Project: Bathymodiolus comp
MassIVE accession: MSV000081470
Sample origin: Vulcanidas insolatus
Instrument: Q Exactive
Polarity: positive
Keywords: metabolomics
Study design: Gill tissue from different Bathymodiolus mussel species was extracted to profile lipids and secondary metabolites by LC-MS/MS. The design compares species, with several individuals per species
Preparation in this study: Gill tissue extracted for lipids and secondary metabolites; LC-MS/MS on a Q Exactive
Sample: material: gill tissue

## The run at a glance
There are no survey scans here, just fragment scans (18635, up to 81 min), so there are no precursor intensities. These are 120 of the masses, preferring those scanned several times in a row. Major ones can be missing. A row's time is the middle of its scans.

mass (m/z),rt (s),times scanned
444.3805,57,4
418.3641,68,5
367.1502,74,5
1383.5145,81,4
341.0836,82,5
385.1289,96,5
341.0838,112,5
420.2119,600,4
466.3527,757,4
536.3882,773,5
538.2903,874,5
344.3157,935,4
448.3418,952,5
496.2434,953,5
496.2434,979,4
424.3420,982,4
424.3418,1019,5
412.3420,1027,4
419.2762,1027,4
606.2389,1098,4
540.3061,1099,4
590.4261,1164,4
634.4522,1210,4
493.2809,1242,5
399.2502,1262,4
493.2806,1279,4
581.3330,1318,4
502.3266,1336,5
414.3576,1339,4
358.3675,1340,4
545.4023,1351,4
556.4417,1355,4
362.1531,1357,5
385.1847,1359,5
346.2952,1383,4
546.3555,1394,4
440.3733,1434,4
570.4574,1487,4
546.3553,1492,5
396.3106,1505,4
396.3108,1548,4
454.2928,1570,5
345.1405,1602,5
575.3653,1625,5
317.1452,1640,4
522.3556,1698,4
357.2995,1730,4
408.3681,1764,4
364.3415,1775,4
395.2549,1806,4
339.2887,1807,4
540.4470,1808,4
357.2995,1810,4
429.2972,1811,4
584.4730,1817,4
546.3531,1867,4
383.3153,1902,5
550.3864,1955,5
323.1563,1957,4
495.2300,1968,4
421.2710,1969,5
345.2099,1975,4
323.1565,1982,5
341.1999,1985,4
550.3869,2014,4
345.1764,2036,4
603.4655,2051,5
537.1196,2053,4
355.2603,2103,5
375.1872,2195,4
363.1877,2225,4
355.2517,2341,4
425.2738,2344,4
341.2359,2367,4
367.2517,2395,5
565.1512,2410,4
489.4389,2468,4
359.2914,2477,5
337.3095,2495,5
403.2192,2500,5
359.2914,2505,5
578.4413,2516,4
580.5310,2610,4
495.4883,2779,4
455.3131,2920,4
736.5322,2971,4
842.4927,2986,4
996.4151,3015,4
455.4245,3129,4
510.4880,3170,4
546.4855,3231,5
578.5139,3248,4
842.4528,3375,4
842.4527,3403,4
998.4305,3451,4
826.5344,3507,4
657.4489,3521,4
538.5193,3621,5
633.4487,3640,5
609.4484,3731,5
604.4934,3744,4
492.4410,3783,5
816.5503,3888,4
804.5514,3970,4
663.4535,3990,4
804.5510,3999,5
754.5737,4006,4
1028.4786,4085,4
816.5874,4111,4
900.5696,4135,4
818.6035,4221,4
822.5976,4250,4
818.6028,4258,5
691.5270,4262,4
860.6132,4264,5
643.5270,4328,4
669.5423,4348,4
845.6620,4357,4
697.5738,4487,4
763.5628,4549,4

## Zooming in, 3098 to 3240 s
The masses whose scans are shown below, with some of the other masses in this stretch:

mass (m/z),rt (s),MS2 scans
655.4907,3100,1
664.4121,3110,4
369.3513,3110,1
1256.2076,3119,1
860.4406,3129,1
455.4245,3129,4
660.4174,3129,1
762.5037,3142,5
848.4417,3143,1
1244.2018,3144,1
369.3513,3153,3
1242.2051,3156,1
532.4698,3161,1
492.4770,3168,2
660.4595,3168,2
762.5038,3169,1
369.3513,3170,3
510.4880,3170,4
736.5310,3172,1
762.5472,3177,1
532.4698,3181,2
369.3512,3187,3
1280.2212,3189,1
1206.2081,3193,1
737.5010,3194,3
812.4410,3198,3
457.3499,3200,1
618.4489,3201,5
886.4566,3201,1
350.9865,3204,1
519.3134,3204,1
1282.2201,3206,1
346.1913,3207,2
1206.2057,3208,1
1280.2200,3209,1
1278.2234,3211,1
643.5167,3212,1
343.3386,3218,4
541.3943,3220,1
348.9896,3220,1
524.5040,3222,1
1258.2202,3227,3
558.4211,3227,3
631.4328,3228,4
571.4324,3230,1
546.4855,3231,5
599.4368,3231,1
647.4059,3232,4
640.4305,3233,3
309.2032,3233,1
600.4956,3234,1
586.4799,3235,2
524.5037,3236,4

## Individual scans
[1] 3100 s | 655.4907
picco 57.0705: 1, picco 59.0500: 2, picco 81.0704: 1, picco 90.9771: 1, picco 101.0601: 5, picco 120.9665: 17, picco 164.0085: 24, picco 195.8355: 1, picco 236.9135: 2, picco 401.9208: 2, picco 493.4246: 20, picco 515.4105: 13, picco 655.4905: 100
Low-mass fragments fit 101.0601 C5H9O2+, 57.0705 C4H9+.

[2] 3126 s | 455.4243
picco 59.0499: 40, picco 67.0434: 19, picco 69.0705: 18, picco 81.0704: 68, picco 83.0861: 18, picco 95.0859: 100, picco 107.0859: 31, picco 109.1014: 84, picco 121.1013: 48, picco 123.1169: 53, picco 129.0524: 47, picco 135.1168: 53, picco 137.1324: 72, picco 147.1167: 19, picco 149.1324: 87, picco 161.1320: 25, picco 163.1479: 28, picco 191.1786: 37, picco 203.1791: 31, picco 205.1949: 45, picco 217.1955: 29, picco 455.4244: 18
Likely formula C32H54O ([M+H]+, ion C32H55O+).
Fragment ions:
m/z 59.0499 C3H7O+
m/z 69.0705 C5H9+
m/z 81.0704 C6H9+
m/z 83.0861 C6H11+
m/z 95.0859 C7H11+
m/z 107.0859 C8H11+
m/z 109.1014 C8H13+
m/z 121.1013 C9H13+
m/z 123.1169 C9H15+
m/z 135.1168 C10H15+
m/z 137.1324 C10H17+
m/z 147.1167 C11H15+
m/z 149.1324 C11H17+
m/z 163.1479 C12H19+
m/z 203.1791 C15H23+
m/z 205.1949 C15H25+
m/z 217.1955 C16H25+
m/z 455.4244 precursor

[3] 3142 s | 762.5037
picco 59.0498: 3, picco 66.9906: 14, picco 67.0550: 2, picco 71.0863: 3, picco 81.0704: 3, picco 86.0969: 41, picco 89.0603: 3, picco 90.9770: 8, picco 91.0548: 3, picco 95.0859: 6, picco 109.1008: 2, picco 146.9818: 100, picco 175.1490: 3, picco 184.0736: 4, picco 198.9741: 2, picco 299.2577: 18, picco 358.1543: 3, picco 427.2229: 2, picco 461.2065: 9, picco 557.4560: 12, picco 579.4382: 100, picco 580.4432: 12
Likely formula C41H74NO8P ([M+Na]+, ion C41H74NNaO8P+). Likely class: Glycerophospholipids.
Fragment ions:
m/z 86.0969 C5H12N+
m/z 95.0859 C7H11+
m/z 146.9818 C2H5NaO4P+
m/z 461.2065 C23H35NaO6P+
m/z 557.4560 C34H62NaO4+

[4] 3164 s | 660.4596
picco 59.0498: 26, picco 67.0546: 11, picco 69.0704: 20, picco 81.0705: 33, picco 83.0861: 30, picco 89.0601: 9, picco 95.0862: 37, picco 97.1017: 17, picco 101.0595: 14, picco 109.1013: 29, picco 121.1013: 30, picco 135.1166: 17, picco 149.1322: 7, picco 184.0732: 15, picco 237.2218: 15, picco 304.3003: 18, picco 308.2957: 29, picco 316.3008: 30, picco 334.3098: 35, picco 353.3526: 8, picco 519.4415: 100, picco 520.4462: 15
The ion is C35H67NO8P+. Likely class: Glycerophospholipids.
Fragment ions:
m/z 59.0498 C3H7O+
m/z 67.0546 C5H7+
m/z 69.0704 C5H9+
m/z 81.0705 C6H9+
m/z 83.0861 C6H11+
m/z 95.0862 C7H11+
m/z 97.1017 C7H13+
m/z 101.0595 C5H9O2+
m/z 109.1013 C8H13+
m/z 121.1013 C9H13+
m/z 135.1166 C10H15+
m/z 149.1322 C11H17+
m/z 184.0732 C5H15NO4P+
m/z 237.2218 C16H29O+
m/z 304.3003 C21H38N+
m/z 308.2957 C20H38NO+
m/z 316.3008 C22H38N+
m/z 519.4415 C33H59O4+

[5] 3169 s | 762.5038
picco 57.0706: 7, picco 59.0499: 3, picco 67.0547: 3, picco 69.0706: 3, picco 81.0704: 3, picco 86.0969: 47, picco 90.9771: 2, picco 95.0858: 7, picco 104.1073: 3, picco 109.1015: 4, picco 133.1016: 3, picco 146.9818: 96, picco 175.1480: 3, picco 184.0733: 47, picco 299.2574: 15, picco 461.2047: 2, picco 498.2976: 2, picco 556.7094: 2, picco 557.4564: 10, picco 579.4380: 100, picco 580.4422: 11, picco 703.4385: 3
The ion is C41H74NNaO8P+. Likely class: Glycerophospholipids.
Fragment ions:
m/z 57.0706 C4H9+
m/z 86.0969 C5H12N+
m/z 95.0858 C7H11+
m/z 146.9818 C2H5NaO4P+

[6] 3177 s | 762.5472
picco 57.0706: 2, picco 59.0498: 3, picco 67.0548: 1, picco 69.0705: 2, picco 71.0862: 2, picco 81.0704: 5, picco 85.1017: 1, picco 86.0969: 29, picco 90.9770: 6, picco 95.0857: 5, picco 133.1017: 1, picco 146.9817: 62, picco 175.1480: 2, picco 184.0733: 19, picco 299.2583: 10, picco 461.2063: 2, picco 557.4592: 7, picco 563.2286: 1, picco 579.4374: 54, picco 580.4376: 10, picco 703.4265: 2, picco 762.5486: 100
Low-mass fragments fit 95.0857 C7H11+, 86.0969 C5H12N+, 81.0704 C6H9+.

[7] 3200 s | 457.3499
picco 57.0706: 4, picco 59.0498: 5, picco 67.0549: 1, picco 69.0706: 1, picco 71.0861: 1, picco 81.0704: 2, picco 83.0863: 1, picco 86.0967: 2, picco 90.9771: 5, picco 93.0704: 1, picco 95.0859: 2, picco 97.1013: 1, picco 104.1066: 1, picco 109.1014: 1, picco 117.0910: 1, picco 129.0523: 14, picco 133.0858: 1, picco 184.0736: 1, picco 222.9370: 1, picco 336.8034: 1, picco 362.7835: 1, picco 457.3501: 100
Low-mass fragments fit 117.0910 C6H13O2+, 109.1014 C8H13+, 97.1013 C7H13+, 95.0859 C7H11+, 93.0704 C7H9+, 86.0967 C5H12N+, 83.0863 C6H11+, 81.0704 C6H9+, 71.0861 C5H11+, 69.0706 C5H9+, 67.0549 C5H7+, 59.0498 C3H7O+, 57.0706 C4H9+.

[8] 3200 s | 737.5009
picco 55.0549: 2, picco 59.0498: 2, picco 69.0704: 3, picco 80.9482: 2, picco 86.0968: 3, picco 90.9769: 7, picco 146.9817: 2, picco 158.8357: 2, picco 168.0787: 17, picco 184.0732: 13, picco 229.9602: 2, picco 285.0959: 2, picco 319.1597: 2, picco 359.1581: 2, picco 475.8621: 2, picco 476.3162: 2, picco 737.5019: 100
Low-mass fragments fit 86.0968 C5H12N+, 69.0704 C5H9+, 59.0498 C3H7O+, 55.0549 C4H7+.

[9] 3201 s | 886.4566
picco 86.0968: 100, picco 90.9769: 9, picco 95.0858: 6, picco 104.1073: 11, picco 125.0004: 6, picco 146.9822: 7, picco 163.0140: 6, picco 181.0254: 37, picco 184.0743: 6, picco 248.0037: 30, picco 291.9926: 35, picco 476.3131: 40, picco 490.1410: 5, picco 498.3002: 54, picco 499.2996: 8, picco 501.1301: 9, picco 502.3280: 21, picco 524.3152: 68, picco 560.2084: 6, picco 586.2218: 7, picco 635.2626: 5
Low-mass fragments fit 104.1073 C5H14NO+, 95.0858 C7H11+, 86.0968 C5H12N+.

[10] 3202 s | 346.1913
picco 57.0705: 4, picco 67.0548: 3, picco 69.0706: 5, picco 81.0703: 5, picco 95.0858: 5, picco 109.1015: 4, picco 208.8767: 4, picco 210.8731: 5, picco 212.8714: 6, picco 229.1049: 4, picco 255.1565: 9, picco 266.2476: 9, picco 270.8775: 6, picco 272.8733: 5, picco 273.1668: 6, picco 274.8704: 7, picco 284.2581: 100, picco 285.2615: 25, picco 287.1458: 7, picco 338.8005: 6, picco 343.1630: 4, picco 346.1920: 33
Low-mass fragments fit 81.0703 C6H9+, 69.0706 C5H9+.

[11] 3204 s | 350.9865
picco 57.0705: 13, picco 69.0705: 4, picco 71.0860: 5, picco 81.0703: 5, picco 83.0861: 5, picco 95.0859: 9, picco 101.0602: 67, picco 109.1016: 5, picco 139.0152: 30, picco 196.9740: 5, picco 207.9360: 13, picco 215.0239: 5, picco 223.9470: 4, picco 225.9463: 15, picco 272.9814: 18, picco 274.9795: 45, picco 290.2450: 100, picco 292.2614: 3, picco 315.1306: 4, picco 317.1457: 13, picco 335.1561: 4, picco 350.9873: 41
Low-mass fragments fit 101.0602 C5H9O2+, 95.0859 C7H11+, 81.0703 C6H9+, 57.0705 C4H9+.

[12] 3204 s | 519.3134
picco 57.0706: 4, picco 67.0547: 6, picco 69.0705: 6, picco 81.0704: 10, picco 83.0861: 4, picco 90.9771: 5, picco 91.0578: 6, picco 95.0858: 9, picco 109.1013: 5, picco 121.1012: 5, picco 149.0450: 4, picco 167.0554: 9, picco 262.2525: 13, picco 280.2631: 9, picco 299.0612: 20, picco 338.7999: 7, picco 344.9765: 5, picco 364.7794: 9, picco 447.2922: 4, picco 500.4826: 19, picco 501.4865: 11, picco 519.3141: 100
Likely siloxane background ion. A better scan would help confirm this.

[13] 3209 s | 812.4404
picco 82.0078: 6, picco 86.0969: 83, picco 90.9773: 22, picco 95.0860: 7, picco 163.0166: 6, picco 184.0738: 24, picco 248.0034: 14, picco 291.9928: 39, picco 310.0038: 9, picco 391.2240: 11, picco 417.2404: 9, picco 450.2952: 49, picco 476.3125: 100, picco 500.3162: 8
Low-mass fragments fit 95.0860 C7H11+, 86.0969 C5H12N+.

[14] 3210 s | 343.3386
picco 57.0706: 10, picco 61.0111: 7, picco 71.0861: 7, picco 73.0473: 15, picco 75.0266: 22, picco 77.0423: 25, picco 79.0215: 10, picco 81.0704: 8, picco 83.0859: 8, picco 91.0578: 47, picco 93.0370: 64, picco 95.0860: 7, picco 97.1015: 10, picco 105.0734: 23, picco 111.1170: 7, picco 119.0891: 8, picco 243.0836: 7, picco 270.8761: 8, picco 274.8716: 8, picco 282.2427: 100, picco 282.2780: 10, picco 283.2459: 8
Low-mass fragments fit 111.1170 C8H15+, 97.1015 C7H13+, 95.0860 C7H11+, 83.0859 C6H11+, 81.0704 C6H9+, 71.0861 C5H11+.

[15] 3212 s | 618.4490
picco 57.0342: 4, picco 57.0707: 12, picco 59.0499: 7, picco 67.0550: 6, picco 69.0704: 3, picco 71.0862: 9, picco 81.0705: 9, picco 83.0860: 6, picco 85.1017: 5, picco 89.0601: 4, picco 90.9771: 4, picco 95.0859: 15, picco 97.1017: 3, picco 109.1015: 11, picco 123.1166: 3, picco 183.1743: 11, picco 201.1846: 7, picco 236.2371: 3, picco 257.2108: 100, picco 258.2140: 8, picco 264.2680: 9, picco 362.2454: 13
The ion is C33H65NO7P+.

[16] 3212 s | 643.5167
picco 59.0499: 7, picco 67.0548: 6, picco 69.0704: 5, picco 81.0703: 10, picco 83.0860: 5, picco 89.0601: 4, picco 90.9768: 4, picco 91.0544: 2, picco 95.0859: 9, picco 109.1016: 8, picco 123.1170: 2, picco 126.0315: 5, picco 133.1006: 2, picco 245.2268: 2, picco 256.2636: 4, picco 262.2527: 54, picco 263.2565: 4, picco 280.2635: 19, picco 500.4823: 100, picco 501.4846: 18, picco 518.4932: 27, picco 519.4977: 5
The ion is C36H72N2O5P+.

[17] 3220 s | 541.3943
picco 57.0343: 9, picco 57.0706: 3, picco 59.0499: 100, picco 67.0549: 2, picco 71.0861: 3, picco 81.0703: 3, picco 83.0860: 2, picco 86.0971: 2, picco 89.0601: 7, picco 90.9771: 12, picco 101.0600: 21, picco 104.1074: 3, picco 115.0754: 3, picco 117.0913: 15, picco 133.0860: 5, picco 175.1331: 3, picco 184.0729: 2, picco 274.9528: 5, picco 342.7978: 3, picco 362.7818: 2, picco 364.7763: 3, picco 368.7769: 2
[M+H]+ of C27H56O10; best candidate, uncertain: PPG (9), CC(O)COC(C)COC(C)COC(C)COC(C)COC(C)COC(C)COC(C)COC(C)CO.
Structure candidates for C27H56O10 [M+H]+, most likely first:
0.62 PPG (9), CC(O)COC(C)COC(C)COC(C)COC(C)COC(C)COC(C)COC(C)COC(C)CO
0.38 other
Fragment ions:
m/z 57.0343 C3H5O+
m/z 59.0499 C3H7O+
m/z 89.0601 C4H9O2+
m/z 101.0600 C5H9O2+
m/z 117.0913 C6H13O2+
m/z 133.0860 C6H13O3+

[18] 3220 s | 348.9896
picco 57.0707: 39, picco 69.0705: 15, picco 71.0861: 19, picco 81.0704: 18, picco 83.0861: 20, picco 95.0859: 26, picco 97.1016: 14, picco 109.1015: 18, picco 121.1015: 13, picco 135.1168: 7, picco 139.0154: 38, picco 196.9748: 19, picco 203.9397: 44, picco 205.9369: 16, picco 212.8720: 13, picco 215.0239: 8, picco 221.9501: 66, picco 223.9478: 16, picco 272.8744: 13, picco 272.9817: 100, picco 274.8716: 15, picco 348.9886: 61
Low-mass fragments fit 135.1168 C10H15+, 121.1015 C9H13+, 109.1015 C8H13+, 97.1016 C7H13+, 95.0859 C7H11+, 83.0861 C6H11+, 81.0704 C6H9+, 71.0861 C5H11+, 69.0705 C5H9+.

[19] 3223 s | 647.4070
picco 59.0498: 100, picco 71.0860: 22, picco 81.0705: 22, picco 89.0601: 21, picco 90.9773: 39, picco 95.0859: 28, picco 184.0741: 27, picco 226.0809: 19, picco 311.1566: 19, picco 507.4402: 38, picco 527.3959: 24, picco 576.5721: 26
Low-mass fragments fit 95.0859 C7H11+, 89.0601 C4H9O2+, 81.0705 C6H9+, 71.0860 C5H11+, 59.0498 C3H7O+. Possible markers: 89.0601 (polyethylene glycol unit).

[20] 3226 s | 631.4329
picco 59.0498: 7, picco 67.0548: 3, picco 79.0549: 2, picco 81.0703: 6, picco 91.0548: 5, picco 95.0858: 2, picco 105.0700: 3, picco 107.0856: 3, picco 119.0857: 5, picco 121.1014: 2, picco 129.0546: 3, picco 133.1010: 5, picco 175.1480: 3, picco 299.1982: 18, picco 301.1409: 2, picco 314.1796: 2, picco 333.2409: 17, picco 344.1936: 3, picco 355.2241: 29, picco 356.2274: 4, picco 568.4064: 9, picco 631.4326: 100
Low-mass fragments fit 129.0546 C6H9O3+, 121.1014 C9H13+, 119.0857 C9H11+, 107.0856 C8H11+, 105.0700 C8H9+, 95.0858 C7H11+, 91.0548 C7H7+, 81.0703 C6H9+, 79.0549 C6H7+, 67.0548 C5H7+, 59.0498 C3H7O+. Possible markers: 91.0548 (benzyl or tropylium).

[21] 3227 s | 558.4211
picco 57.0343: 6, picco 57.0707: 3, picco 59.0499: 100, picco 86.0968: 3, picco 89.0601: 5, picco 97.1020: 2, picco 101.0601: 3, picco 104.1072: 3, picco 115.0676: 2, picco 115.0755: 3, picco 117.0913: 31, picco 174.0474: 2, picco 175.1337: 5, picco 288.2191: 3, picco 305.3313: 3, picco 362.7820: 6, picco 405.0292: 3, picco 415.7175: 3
[M+NH4]+ of C27H56O10; best candidate, uncertain: PPG (9), CC(O)COC(C)COC(C)COC(C)COC(C)COC(C)COC(C)COC(C)COC(C)CO. Likely class: Organooxygen compounds.
Structure candidates for C27H56O10 [M+NH4]+, most likely first:
0.57 PPG (9), CC(O)COC(C)COC(C)COC(C)COC(C)COC(C)COC(C)COC(C)COC(C)CO
0.43 other
Fragment ions:
m/z 57.0343 C3H5O+
m/z 59.0499 C3H7O+
m/z 89.0601 C4H9O2+
m/z 117.0913 C6H13O2+
m/z 175.1337 C9H19O3+

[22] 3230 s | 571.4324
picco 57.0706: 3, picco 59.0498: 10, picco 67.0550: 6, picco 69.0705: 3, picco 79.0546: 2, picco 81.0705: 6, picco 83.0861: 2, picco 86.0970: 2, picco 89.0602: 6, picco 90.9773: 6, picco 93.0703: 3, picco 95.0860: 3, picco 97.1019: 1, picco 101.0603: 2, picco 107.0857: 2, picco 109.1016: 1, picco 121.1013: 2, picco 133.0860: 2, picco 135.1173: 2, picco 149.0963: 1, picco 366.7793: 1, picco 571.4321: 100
Low-mass fragments fit 149.0963 C10H13O+, 135.1173 C10H15+, 133.0860 C6H13O3+, 121.1013 C9H13+, 109.1016 C8H13+, 107.0857 C8H11+, 101.0603 C5H9O2+, 97.1019 C7H13+, 95.0860 C7H11+, 93.0703 C7H9+, 89.0602 C4H9O2+, 86.0970 C5H12N+, 83.0861 C6H11+, 81.0705 C6H9+, 79.0546 C6H7+, 69.0705 C5H9+, 67.0550 C5H7+, 59.0498 C3H7O+. Possible markers: 133.0860 (polyethylene glycol unit), 89.0602 (polyethylene glycol unit), 86.0970 (leucine or isoleucine immonium).

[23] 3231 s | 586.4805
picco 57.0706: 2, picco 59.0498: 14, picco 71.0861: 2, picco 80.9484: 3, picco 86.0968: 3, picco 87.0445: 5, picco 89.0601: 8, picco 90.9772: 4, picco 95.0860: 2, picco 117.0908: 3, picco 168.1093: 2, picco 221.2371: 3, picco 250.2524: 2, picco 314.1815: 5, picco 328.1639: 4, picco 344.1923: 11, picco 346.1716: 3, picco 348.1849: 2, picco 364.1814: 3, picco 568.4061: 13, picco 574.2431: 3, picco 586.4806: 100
Low-mass fragments fit 95.0860 C7H11+, 89.0601 C4H9O2+, 87.0445 C4H7O2+, 86.0968 C5H12N+, 71.0861 C5H11+, 59.0498 C3H7O+, 57.0706 C4H9+. Possible markers: 89.0601 (polyethylene glycol unit), 86.0968 (leucine or isoleucine immonium).

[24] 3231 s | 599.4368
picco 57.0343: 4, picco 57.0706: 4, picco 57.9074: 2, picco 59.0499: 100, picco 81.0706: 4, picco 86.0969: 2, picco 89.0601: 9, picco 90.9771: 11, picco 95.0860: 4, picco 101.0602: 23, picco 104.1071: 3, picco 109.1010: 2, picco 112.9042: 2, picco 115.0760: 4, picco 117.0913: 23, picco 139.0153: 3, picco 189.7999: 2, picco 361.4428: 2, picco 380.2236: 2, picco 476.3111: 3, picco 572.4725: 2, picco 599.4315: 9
[M+H]+ of C30H62O11; a weak lead is CC(O)COC(C)COC(C)COC(C)COC(C)COCC(C)OCC(C)OCC(C)OCC(C)OCC(C)O or something close to it.
Fragment ions:
m/z 57.0343 C3H5O+
m/z 59.0499 C3H7O+
m/z 89.0601 C4H9O2+
m/z 95.0860 C7H11+
m/z 101.0602 C5H9O2+
m/z 115.0760 C6H11O2+
m/z 117.0913 C6H13O2+
m/z 599.4315 precursor

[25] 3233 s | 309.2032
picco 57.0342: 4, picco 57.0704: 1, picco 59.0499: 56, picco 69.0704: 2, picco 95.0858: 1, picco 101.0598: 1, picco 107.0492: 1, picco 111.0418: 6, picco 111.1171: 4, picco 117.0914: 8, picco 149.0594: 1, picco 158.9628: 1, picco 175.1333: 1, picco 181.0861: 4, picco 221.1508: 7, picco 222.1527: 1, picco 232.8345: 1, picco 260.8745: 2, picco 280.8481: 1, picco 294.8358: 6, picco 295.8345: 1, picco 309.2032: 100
[M+Na]+ of C16H30O4; a weak lead is 2,2,4-Trimethyl-1,3-pentadienol diisobutyrate, CC(C)C(=O)OCC(C)(C)C(OC(=O)C(C)C)C(C)C or something close to it.
Structure candidates for C16H30O4 [M+Na]+, most likely first:
0.30 2,2,4-Trimethyl-1,3-pentadienol diisobutyrate, CC(C)C(=O)OCC(C)(C)C(OC(=O)C(C)C)C(C)C
0.70 other
Fragment ions:
m/z 57.0342 C3H5O+
m/z 59.0499 C3H7O+
m/z 69.0704 C5H9+
m/z 111.0418 C4H8NaO2+
m/z 111.1171 C8H15+
m/z 117.0914 C6H13O2+
m/z 309.2032 precursor

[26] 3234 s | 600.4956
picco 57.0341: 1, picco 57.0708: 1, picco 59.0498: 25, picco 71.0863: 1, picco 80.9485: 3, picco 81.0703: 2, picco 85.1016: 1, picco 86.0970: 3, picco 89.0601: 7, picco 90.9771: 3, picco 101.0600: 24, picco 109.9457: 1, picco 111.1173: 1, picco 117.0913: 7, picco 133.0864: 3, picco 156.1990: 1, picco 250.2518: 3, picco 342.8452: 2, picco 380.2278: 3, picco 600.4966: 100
Probably Cer 36:3;O3, C36H67NO4, as [M+Na]+. This ion alone may not settle the call.
Fragment ions:
m/z 57.0341 C3H5O+
m/z 57.0708 C4H9+
m/z 59.0498 C3H7O+
m/z 71.0863 C5H11+
m/z 81.0703 C6H9+
m/z 85.1016 C6H13+
m/z 86.0970 C5H12N+
m/z 101.0600 C5H9O2+
m/z 111.1173 C8H15+
m/z 117.0913 C6H13O2+
m/z 250.2518 C15H33NNa+
m/z 600.4966 precursor

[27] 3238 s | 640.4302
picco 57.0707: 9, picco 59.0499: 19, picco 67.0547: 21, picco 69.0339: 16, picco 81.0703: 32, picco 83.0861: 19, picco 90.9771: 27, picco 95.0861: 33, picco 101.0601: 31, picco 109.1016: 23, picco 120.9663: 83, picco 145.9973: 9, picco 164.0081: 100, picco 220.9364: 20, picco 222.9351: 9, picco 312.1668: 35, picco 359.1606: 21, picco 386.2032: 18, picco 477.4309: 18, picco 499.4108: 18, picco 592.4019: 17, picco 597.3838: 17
Likely formula C33H64NO7P ([M+Na]+, ion C33H64NNaO7P+).
Fragment ions:
m/z 57.0707 C4H9+
m/z 59.0499 C3H7O+
m/z 67.0547 C5H7+
m/z 69.0339 C4H5O+
m/z 81.0703 C6H9+
m/z 83.0861 C6H11+
m/z 95.0861 C7H11+
m/z 101.0601 C5H9O2+
m/z 109.1016 C8H13+
m/z 145.9973 C2H6NNaO3P+
m/z 164.0081 C2H8NNaO4P+
m/z 359.1606 C15H29NaO6P+

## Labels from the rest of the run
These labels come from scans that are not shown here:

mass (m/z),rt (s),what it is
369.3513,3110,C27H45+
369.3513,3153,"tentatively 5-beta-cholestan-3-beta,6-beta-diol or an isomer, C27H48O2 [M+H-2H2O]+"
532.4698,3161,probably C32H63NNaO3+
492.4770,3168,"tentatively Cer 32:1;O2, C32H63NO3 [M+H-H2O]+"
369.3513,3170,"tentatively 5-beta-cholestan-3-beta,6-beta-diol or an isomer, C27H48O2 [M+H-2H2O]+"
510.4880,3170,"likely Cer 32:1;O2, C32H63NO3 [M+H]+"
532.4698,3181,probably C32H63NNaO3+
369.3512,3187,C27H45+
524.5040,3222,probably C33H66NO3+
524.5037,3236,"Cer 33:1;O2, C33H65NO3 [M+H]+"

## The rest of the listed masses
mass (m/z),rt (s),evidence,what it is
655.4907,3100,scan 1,unlabelled
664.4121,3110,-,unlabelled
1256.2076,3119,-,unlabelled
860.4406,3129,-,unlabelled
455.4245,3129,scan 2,probably C32H54O [M+H]+
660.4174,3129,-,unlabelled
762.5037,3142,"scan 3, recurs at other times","probably C41H74NO8P [M+Na]+ (perhaps background, or a peak's tail)"
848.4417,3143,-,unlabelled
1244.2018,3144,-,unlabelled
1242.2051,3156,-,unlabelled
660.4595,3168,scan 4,C35H67NO8P+
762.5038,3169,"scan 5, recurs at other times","C41H74NNaO8P+ (perhaps background, or a peak's tail)"
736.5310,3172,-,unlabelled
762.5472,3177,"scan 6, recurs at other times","unlabelled (perhaps background, or a peak's tail)"
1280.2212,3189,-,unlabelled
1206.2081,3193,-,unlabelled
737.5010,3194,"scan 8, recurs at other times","unlabelled (perhaps background, or a peak's tail)"
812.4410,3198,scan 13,unlabelled
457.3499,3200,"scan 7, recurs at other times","unlabelled (perhaps background, or a peak's tail)"
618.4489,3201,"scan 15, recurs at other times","probably C33H65NO7P+ (perhaps background, or a peak's tail)"
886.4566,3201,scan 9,unlabelled
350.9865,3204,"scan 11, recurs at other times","unlabelled (perhaps background, or a peak's tail)"
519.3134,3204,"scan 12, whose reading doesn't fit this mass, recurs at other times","unlabelled (perhaps background, or a peak's tail)"
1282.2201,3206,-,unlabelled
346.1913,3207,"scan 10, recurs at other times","unlabelled (perhaps background, or a peak's tail)"
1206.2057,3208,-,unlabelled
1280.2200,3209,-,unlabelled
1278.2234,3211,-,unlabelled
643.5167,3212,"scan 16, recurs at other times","probably C36H72N2O5P+ (perhaps background, or a peak's tail)"
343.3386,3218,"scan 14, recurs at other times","unlabelled (perhaps background, or a peak's tail)"
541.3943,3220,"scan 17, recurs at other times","tentatively PPG (9), C27H56O10 [M+H]+, usually a lab contaminant (perhaps background, or a peak's tail)"
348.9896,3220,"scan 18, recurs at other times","unlabelled (perhaps background, or a peak's tail)"
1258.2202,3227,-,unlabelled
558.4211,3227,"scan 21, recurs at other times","tentatively PPG (9), C27H56O10 [M+NH4]+, usually a lab contaminant (perhaps background, or a peak's tail)"
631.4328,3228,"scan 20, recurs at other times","unlabelled (perhaps background, or a peak's tail)"
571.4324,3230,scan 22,unlabelled
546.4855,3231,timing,probably [M+Na]+ of the molecule that gives 524.5037 (Cer 33:1;O2)
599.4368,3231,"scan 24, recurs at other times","tentatively CC(O)COC(C)COC(C)COC(C)COC(C)COCC(C)OCC(C)OCC(C)OCC(C)OCC(C)O or an isomer, C30H62O11 [M+H]+, usually a lab contaminant (perhaps background, or a peak's tail)"
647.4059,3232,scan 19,unlabelled
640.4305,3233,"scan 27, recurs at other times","probably C33H64NO7P [M+Na]+ (perhaps background, or a peak's tail)"
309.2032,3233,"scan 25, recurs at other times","tentatively 2,2,4-Trimethyl-1,3-pentadienol diisobutyrate or an isomer, C16H30O4 [M+Na]+, usually a lab contaminant (perhaps background, or a peak's tail)"
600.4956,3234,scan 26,"likely Cer 36:3;O3, C36H67NO4 [M+Na]+"
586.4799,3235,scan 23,unlabelled

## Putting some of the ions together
- At 3236 s, 2 masses probably come from one molecule, Cer 33:1;O2 (C33H65NO3): 524.5037 [M+H]+ and 546.4855 [M+Na]+.